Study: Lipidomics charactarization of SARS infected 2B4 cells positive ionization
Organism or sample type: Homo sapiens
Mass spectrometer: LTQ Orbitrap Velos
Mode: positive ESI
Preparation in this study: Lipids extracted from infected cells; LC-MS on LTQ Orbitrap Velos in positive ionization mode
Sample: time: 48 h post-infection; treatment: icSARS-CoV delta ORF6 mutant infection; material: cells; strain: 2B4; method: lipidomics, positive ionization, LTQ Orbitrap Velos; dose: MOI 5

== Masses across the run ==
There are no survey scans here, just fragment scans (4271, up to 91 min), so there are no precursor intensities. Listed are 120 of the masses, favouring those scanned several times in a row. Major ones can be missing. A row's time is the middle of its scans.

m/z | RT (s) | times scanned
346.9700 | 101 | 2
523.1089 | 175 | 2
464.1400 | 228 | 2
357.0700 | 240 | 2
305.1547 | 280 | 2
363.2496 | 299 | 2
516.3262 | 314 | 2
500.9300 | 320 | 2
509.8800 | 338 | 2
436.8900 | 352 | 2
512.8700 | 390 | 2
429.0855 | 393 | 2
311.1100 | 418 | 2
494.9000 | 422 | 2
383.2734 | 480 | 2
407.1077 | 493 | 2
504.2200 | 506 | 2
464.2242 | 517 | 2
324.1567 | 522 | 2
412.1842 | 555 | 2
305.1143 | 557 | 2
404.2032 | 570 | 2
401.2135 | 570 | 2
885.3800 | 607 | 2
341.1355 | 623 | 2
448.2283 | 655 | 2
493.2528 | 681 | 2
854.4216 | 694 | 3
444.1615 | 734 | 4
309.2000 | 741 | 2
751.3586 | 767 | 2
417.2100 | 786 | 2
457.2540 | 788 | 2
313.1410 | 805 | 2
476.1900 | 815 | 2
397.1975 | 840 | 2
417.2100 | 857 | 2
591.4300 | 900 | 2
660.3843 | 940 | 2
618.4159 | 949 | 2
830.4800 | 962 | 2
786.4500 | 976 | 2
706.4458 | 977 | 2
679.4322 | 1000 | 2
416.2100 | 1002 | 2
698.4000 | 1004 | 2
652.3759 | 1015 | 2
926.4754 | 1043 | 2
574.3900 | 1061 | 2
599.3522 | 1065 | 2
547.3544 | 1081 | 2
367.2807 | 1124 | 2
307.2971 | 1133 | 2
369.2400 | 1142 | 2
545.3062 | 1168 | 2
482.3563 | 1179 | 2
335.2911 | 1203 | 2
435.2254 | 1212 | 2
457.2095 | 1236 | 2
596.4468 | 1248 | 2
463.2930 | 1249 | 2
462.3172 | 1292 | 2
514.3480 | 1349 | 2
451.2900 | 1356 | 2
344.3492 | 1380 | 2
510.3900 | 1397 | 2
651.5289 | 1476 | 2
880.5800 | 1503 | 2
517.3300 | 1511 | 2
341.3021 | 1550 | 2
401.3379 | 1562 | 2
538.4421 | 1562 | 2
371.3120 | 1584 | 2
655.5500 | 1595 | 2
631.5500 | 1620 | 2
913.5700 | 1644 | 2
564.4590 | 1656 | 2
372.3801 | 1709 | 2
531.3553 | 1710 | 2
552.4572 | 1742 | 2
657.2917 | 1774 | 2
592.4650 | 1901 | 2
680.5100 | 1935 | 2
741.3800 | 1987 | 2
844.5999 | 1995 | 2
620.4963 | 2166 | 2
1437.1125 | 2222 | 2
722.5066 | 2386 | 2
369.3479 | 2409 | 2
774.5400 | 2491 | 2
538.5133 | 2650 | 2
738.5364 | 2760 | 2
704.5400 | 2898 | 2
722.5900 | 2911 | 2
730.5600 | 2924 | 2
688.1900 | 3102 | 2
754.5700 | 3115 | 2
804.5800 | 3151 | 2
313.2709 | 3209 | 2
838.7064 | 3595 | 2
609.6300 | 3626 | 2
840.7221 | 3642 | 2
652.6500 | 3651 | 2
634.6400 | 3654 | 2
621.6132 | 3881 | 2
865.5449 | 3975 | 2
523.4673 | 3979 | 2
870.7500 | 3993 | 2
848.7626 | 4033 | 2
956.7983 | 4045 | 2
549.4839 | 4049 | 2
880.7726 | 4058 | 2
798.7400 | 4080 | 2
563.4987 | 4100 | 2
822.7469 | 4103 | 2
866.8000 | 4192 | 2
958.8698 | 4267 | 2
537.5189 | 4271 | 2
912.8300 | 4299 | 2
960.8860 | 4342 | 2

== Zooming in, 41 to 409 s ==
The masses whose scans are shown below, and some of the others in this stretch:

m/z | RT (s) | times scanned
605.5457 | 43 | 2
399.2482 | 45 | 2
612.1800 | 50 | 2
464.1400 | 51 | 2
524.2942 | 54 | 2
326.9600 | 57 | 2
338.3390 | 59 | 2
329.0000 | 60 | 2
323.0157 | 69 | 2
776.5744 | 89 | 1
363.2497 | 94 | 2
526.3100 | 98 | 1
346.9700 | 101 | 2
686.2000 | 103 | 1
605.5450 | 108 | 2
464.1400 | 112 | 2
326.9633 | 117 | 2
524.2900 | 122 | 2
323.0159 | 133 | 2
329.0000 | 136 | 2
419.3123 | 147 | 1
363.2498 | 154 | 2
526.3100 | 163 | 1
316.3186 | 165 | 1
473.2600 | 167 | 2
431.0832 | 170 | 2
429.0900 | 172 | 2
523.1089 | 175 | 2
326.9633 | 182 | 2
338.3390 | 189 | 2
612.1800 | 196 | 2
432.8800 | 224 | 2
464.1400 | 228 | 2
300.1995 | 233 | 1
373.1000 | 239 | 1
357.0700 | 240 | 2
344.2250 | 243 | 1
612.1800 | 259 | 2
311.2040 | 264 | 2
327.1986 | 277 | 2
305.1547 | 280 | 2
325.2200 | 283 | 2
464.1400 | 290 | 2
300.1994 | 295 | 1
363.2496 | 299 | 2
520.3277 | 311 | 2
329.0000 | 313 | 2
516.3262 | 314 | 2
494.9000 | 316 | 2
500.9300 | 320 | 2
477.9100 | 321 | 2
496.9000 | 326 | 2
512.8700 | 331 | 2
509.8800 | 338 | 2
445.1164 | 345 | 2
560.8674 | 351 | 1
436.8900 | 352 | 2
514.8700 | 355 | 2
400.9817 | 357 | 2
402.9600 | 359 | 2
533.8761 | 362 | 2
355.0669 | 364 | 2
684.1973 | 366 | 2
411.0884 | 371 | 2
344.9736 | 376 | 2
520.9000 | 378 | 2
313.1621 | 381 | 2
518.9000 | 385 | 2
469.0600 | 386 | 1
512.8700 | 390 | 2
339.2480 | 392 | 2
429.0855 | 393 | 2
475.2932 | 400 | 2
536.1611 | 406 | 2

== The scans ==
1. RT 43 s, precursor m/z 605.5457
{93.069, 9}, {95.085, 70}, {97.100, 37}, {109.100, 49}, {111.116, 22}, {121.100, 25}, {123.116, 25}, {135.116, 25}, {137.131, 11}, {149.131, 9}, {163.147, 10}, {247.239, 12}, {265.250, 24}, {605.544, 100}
Likely formula C39H74O5 ([M+H-H2O]+, ion C39H73O4+). Confidence 0.93.
Peak formulas, by exact mass: 93.069 C7H9+; 95.085 C7H11+; 97.100 C7H13+; 109.100 C8H13+; 111.116 C8H15+; 121.100 C9H13+; 123.116 C9H15+; 135.116 C10H15+; 137.131 C10H17+; 149.131 C11H17+; 163.147 C12H19+; 247.239 C18H31+; 265.250 C18H33O+; 605.544 C39H73O4+ (precursor)

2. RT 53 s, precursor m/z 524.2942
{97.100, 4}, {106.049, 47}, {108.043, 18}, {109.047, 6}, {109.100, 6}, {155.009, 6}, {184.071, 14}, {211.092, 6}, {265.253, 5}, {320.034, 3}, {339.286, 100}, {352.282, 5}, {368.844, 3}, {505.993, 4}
Lipid LPS 18:1 (C24H46NO9P, [M+H]+); chains and positions are not fixed. Confidence 0.93.
Peak formulas, by exact mass: 106.049 C3H8NO3+; 108.043 C6H6NO+; 109.100 C8H13+; 155.009 C3H8O5P+; 184.071 C5H15NO4P+; 339.286 C21H39O3+ (C3H8NO6P lost); 352.282 C21H38NO3+ (C3H9O6P lost)

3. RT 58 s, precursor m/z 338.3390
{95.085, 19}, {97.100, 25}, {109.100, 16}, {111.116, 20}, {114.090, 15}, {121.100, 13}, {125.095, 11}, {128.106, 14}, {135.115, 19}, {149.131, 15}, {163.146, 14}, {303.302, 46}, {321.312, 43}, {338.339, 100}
Likely formula C22H43NO ([M+H]+, ion C22H44NO+). Confidence 0.97. Class: Fatty Acyls.
Peak formulas, by exact mass: 95.085 C7H11+; 97.100 C7H13+; 109.100 C8H13+; 111.116 C8H15+; 114.090 C6H12NO+; 121.100 C9H13+; 125.095 C8H13O+; 128.106 C7H14NO+; 135.115 C10H15+; 149.131 C11H17+; 163.146 C12H19+; 303.302 C22H39+ (H2O + NH3 lost); 321.312 C22H41O+ (NH3 lost); 338.339 C22H44NO+ (precursor)

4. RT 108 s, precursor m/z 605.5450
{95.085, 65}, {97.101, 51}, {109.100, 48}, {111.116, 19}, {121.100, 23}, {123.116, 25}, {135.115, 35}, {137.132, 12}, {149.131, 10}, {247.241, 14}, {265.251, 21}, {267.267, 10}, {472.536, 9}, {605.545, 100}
Likely formula C39H74O5 ([M+H-H2O]+, ion C39H73O4+). Confidence 0.91. Class: Glycerolipids.
Peak formulas, by exact mass: 95.085 C7H11+; 97.101 C7H13+; 109.100 C8H13+; 111.116 C8H15+; 121.100 C9H13+; 123.116 C9H15+; 135.115 C10H15+; 137.132 C10H17+; 149.131 C11H17+; 247.241 C18H31+; 265.251 C18H33O+; 267.267 C18H35O+; 605.545 C39H73O4+ (precursor)

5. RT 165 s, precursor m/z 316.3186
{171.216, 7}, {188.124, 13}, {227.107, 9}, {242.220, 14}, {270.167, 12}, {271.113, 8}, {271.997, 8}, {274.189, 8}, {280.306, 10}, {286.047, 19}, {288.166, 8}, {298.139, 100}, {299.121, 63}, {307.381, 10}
Best ion formula, uncertain: C19H42NO2+. Some main peaks are unassigned, so the spectrum may be mixed.

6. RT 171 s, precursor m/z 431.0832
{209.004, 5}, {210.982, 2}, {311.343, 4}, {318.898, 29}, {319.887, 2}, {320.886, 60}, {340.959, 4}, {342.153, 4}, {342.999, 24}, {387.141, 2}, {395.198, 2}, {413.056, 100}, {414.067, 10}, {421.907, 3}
Reads as inorganic or metal-containing ion. A better scan would help confirm this. Confidence 0.63.

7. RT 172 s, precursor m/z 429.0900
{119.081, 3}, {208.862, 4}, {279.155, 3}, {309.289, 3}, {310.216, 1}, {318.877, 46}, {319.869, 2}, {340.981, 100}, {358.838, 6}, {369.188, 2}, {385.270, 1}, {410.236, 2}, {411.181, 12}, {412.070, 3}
Reads as inorganic or metal-containing ion. A better scan would help confirm this. Confidence 0.78.

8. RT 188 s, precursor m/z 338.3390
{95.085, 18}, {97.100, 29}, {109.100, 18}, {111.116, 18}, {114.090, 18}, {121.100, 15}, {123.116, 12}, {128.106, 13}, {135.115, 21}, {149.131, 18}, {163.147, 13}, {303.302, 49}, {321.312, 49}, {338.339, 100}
Likely formula C22H43NO ([M+H]+, ion C22H44NO+). Confidence 0.97. Class: Fatty Acyls.
Peak formulas, by exact mass: 95.085 C7H11+; 97.100 C7H13+; 109.100 C8H13+; 111.116 C8H15+; 114.090 C6H12NO+; 121.100 C9H13+; 123.116 C9H15+; 128.106 C7H14NO+; 135.115 C10H15+; 149.131 C11H17+; 163.147 C12H19+; 303.302 C22H39+ (H2O + NH3 lost); 321.312 C22H41O+ (NH3 lost); 338.339 C22H44NO+ (precursor)

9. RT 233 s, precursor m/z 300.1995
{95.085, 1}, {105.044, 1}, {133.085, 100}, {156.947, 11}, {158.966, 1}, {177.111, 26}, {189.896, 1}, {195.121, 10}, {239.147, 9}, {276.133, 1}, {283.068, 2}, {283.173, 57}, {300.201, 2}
Hexaethylene glycol, OCCOCCOCCOCCOCCOCCO; C12H26O7, [M+NH4]+. No standard was run. Confidence 0.98. Class: Organooxygen compounds.
Structure candidates for C12H26O7 [M+NH4]+, most likely first: Hexaethylene glycol, OCCOCCOCCOCCOCCOCCO: 0.98; something else: 0.02
Peak formulas, by exact mass: 133.085 C6H13O3+; 195.121 C8H19O5+ (C4H11NO2 lost); 239.147 C10H23O6+ (C2H7NO lost); 283.173 C12H27O7+ (NH3 lost); 300.201 C12H30NO7+ (precursor)

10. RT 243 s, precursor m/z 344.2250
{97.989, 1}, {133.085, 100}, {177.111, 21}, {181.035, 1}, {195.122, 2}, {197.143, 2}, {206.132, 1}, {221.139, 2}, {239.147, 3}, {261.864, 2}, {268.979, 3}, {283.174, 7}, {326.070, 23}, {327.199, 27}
heptaethylene glycol, OCCOCCOCCOCCOCCOCCOCCO; C14H30O8, [M+NH4]+. No standard was run. Confidence 0.97. Class: Organooxygen compounds.
Structure candidates for C14H30O8 [M+NH4]+, most likely first: heptaethylene glycol, OCCOCCOCCOCCOCCOCCOCCO: 0.97; something else: 0.03
Peak formulas, by exact mass: 133.085 C6H13O3+; 177.111 C8H17O4+; 327.199 C14H31O8+ (NH3 lost)

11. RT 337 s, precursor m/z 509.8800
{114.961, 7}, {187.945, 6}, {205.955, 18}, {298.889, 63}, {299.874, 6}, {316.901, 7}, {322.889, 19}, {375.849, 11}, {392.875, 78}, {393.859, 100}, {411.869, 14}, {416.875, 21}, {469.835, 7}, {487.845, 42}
Reads as inorganic or metal-containing ion. Confidence 0.80.

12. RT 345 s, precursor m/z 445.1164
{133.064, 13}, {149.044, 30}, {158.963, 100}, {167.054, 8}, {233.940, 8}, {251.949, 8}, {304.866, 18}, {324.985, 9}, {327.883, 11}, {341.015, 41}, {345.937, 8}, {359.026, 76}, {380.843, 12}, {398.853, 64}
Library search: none. No formula scored well. Small ions: 149.044 C5H9O5+.

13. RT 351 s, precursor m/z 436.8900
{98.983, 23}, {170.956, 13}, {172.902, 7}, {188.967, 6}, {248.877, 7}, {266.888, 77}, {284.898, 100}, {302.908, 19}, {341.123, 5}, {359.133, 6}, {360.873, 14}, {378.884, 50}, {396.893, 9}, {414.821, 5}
Reads as inorganic or metal-containing ion. Confidence 0.80.

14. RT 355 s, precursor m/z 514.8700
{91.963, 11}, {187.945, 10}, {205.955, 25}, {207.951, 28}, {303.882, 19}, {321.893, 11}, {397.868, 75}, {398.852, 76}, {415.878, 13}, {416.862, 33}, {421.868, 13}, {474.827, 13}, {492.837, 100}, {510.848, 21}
Reads as inorganic or metal-containing ion. Confidence 0.80.

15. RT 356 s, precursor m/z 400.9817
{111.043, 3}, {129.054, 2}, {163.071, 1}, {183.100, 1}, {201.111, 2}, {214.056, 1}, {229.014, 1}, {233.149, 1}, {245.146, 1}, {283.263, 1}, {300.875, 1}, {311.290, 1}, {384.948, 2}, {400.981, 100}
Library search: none. No formula scored well. Small ions: 129.054 C6H9O3+, 111.043 C6H7O2+.

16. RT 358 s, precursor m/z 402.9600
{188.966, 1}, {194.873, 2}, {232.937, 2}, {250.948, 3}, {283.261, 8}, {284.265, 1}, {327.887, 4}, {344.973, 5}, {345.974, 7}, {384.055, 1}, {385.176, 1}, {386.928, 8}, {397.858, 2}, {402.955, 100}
Reads as inorganic or metal-containing ion. Confidence 0.80.

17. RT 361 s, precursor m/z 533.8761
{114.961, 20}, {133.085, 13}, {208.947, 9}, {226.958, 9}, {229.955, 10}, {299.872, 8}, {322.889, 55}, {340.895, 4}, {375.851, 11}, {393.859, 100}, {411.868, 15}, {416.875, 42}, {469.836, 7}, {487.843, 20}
Reads as inorganic or metal-containing ion. Confidence 0.80.

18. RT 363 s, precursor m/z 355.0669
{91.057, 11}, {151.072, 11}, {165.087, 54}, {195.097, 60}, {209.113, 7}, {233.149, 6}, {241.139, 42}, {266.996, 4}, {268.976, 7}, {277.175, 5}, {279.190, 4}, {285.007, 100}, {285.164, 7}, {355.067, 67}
Reads as siloxane background ion. Confidence 0.95.

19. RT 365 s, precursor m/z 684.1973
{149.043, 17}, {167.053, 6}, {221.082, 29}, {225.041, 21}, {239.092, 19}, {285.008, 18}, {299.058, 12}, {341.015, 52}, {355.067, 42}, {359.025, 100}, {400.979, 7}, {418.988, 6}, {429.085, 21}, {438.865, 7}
Reads as siloxane background ion. Confidence 0.95.

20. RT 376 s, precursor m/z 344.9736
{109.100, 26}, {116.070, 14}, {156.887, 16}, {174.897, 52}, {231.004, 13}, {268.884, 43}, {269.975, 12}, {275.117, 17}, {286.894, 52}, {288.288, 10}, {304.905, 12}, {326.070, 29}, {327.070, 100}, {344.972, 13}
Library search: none. No formula scored well. Small ions: 116.070 C5H10NO2+, 109.100 C8H13+.

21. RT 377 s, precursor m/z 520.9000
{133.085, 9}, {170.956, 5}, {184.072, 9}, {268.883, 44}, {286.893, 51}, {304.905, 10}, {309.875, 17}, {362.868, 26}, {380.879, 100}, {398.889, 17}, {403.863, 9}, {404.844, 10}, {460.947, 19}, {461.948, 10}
Reads as inorganic or metal-containing ion. Confidence 0.80.

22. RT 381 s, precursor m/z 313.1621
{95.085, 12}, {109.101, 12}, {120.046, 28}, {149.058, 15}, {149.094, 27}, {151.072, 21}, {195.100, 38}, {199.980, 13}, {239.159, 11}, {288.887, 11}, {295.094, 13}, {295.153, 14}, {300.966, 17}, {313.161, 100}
Best ion formula, uncertain: C16H25O6+.

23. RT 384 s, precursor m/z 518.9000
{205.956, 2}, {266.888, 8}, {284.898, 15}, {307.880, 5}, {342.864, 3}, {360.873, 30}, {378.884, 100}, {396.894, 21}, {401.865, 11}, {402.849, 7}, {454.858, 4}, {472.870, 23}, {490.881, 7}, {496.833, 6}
Reads as inorganic or metal-containing ion. Confidence 0.80.

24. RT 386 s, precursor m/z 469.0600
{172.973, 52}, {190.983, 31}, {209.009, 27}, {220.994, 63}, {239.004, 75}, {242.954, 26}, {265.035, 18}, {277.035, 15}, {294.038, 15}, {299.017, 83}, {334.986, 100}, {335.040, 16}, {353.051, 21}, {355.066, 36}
Reads as metal adduct ion. Confidence 0.51.

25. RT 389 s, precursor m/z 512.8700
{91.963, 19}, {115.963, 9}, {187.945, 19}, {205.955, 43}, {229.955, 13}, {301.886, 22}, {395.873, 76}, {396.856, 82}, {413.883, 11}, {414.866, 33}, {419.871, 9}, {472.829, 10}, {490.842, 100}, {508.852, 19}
Reads as inorganic or metal-containing ion. Confidence 0.80.

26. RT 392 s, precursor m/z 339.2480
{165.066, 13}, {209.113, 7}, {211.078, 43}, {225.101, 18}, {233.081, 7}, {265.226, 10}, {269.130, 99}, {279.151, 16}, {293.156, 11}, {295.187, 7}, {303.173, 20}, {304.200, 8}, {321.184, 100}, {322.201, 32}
Best ion formula, uncertain: C18H36NaO4+. Some main peaks are unassigned, so the spectrum may be mixed.

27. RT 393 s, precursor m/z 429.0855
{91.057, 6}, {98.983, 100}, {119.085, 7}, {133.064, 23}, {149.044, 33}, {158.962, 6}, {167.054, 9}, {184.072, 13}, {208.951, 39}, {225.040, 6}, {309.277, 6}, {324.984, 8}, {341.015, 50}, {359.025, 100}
Reads as siloxane background ion. Confidence 0.95.

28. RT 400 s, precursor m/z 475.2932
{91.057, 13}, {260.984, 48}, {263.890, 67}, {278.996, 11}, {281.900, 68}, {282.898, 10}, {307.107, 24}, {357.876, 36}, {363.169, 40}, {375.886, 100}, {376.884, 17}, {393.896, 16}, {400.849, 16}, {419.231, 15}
Likely formula C28H43O4P ([M+H]+, ion C28H44O4P+). Some main peaks are unassigned, so the spectrum may be mixed.

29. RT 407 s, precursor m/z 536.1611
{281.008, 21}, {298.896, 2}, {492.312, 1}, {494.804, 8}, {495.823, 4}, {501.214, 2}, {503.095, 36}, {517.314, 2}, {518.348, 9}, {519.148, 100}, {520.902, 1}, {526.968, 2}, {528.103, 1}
Reads as siloxane background ion. A better scan would help confirm this. Confidence 0.93.

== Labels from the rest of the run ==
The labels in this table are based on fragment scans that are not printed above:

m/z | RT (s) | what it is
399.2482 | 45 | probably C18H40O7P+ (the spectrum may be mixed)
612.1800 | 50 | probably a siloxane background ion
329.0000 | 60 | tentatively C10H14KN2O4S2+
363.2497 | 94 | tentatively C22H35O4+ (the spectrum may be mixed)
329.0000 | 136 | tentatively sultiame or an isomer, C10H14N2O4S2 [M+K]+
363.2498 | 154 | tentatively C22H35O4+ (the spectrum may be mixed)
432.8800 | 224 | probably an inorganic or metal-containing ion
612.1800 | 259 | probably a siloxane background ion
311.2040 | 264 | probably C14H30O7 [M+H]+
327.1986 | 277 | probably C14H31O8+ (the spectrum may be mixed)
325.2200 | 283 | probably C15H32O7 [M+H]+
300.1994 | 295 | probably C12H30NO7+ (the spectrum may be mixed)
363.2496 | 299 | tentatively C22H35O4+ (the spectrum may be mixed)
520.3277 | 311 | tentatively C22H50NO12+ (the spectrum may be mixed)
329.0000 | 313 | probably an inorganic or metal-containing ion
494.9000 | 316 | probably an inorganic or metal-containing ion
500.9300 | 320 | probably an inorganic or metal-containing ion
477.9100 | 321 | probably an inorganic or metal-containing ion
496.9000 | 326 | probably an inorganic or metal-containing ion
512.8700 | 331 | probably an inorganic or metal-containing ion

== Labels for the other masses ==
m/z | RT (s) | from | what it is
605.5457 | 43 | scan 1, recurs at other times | probably C39H74O5 [M+H-H2O]+ (perhaps background, or a peak's tail)
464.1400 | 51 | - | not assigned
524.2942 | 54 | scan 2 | LPS 18:1, C24H46NO9P [M+H]+
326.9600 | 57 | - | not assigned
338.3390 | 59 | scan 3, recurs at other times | probably C22H43NO [M+H]+ (perhaps background, or a peak's tail)
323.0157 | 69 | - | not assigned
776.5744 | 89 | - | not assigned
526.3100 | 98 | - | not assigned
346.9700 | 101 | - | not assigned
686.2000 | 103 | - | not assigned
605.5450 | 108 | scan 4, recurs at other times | probably C39H74O5 [M+H-H2O]+ (perhaps background, or a peak's tail)
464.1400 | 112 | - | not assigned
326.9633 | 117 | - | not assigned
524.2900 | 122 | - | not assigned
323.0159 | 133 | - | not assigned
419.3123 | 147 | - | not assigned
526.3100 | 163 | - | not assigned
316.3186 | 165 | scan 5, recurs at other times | tentatively C19H42NO2+ (the spectrum may be mixed) (perhaps background, or a peak's tail)
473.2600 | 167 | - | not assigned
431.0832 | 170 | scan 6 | probably an inorganic or metal-containing ion
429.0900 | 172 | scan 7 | probably an inorganic or metal-containing ion
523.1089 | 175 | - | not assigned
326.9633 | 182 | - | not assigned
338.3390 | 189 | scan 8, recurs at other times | probably C22H43NO [M+H]+ (perhaps background, or a peak's tail)
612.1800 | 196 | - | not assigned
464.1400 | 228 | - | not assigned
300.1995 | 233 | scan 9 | Hexaethylene glycol, C12H26O7 [M+NH4]+, usually a lab contaminant
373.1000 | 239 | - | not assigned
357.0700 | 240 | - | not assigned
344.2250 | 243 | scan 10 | heptaethylene glycol, C14H30O8 [M+NH4]+, usually a lab contaminant
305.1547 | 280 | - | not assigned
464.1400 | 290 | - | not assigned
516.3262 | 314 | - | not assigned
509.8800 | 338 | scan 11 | probably an inorganic or metal-containing ion
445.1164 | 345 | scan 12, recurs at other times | not assigned (perhaps background, or a peak's tail)
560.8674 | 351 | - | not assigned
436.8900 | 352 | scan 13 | probably an inorganic or metal-containing ion
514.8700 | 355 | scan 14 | probably an inorganic or metal-containing ion
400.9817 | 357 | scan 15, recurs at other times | not assigned (perhaps background, or a peak's tail)
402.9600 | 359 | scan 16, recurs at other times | probably an inorganic or metal-containing ion (perhaps background, or a peak's tail)
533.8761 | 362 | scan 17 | probably an inorganic or metal-containing ion
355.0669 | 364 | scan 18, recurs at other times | probably a siloxane background ion (perhaps background, or a peak's tail)
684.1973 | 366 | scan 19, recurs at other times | probably a siloxane background ion (perhaps background, or a peak's tail)
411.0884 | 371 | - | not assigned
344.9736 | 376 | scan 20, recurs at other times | not assigned (perhaps background, or a peak's tail)
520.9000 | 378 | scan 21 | probably an inorganic or metal-containing ion
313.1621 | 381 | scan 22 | tentatively C16H25O6+
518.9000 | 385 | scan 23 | probably an inorganic or metal-containing ion
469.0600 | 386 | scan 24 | probably a metal adduct ion
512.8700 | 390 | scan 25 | probably an inorganic or metal-containing ion
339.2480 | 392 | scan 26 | tentatively C18H36NaO4+ (the spectrum may be mixed)
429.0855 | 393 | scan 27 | probably a siloxane background ion
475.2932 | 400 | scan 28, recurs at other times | probably C28H43O4P [M+H]+ (the spectrum may be mixed) (perhaps background, or a peak's tail)
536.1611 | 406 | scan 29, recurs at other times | probably a siloxane background ion (perhaps background, or a peak's tail)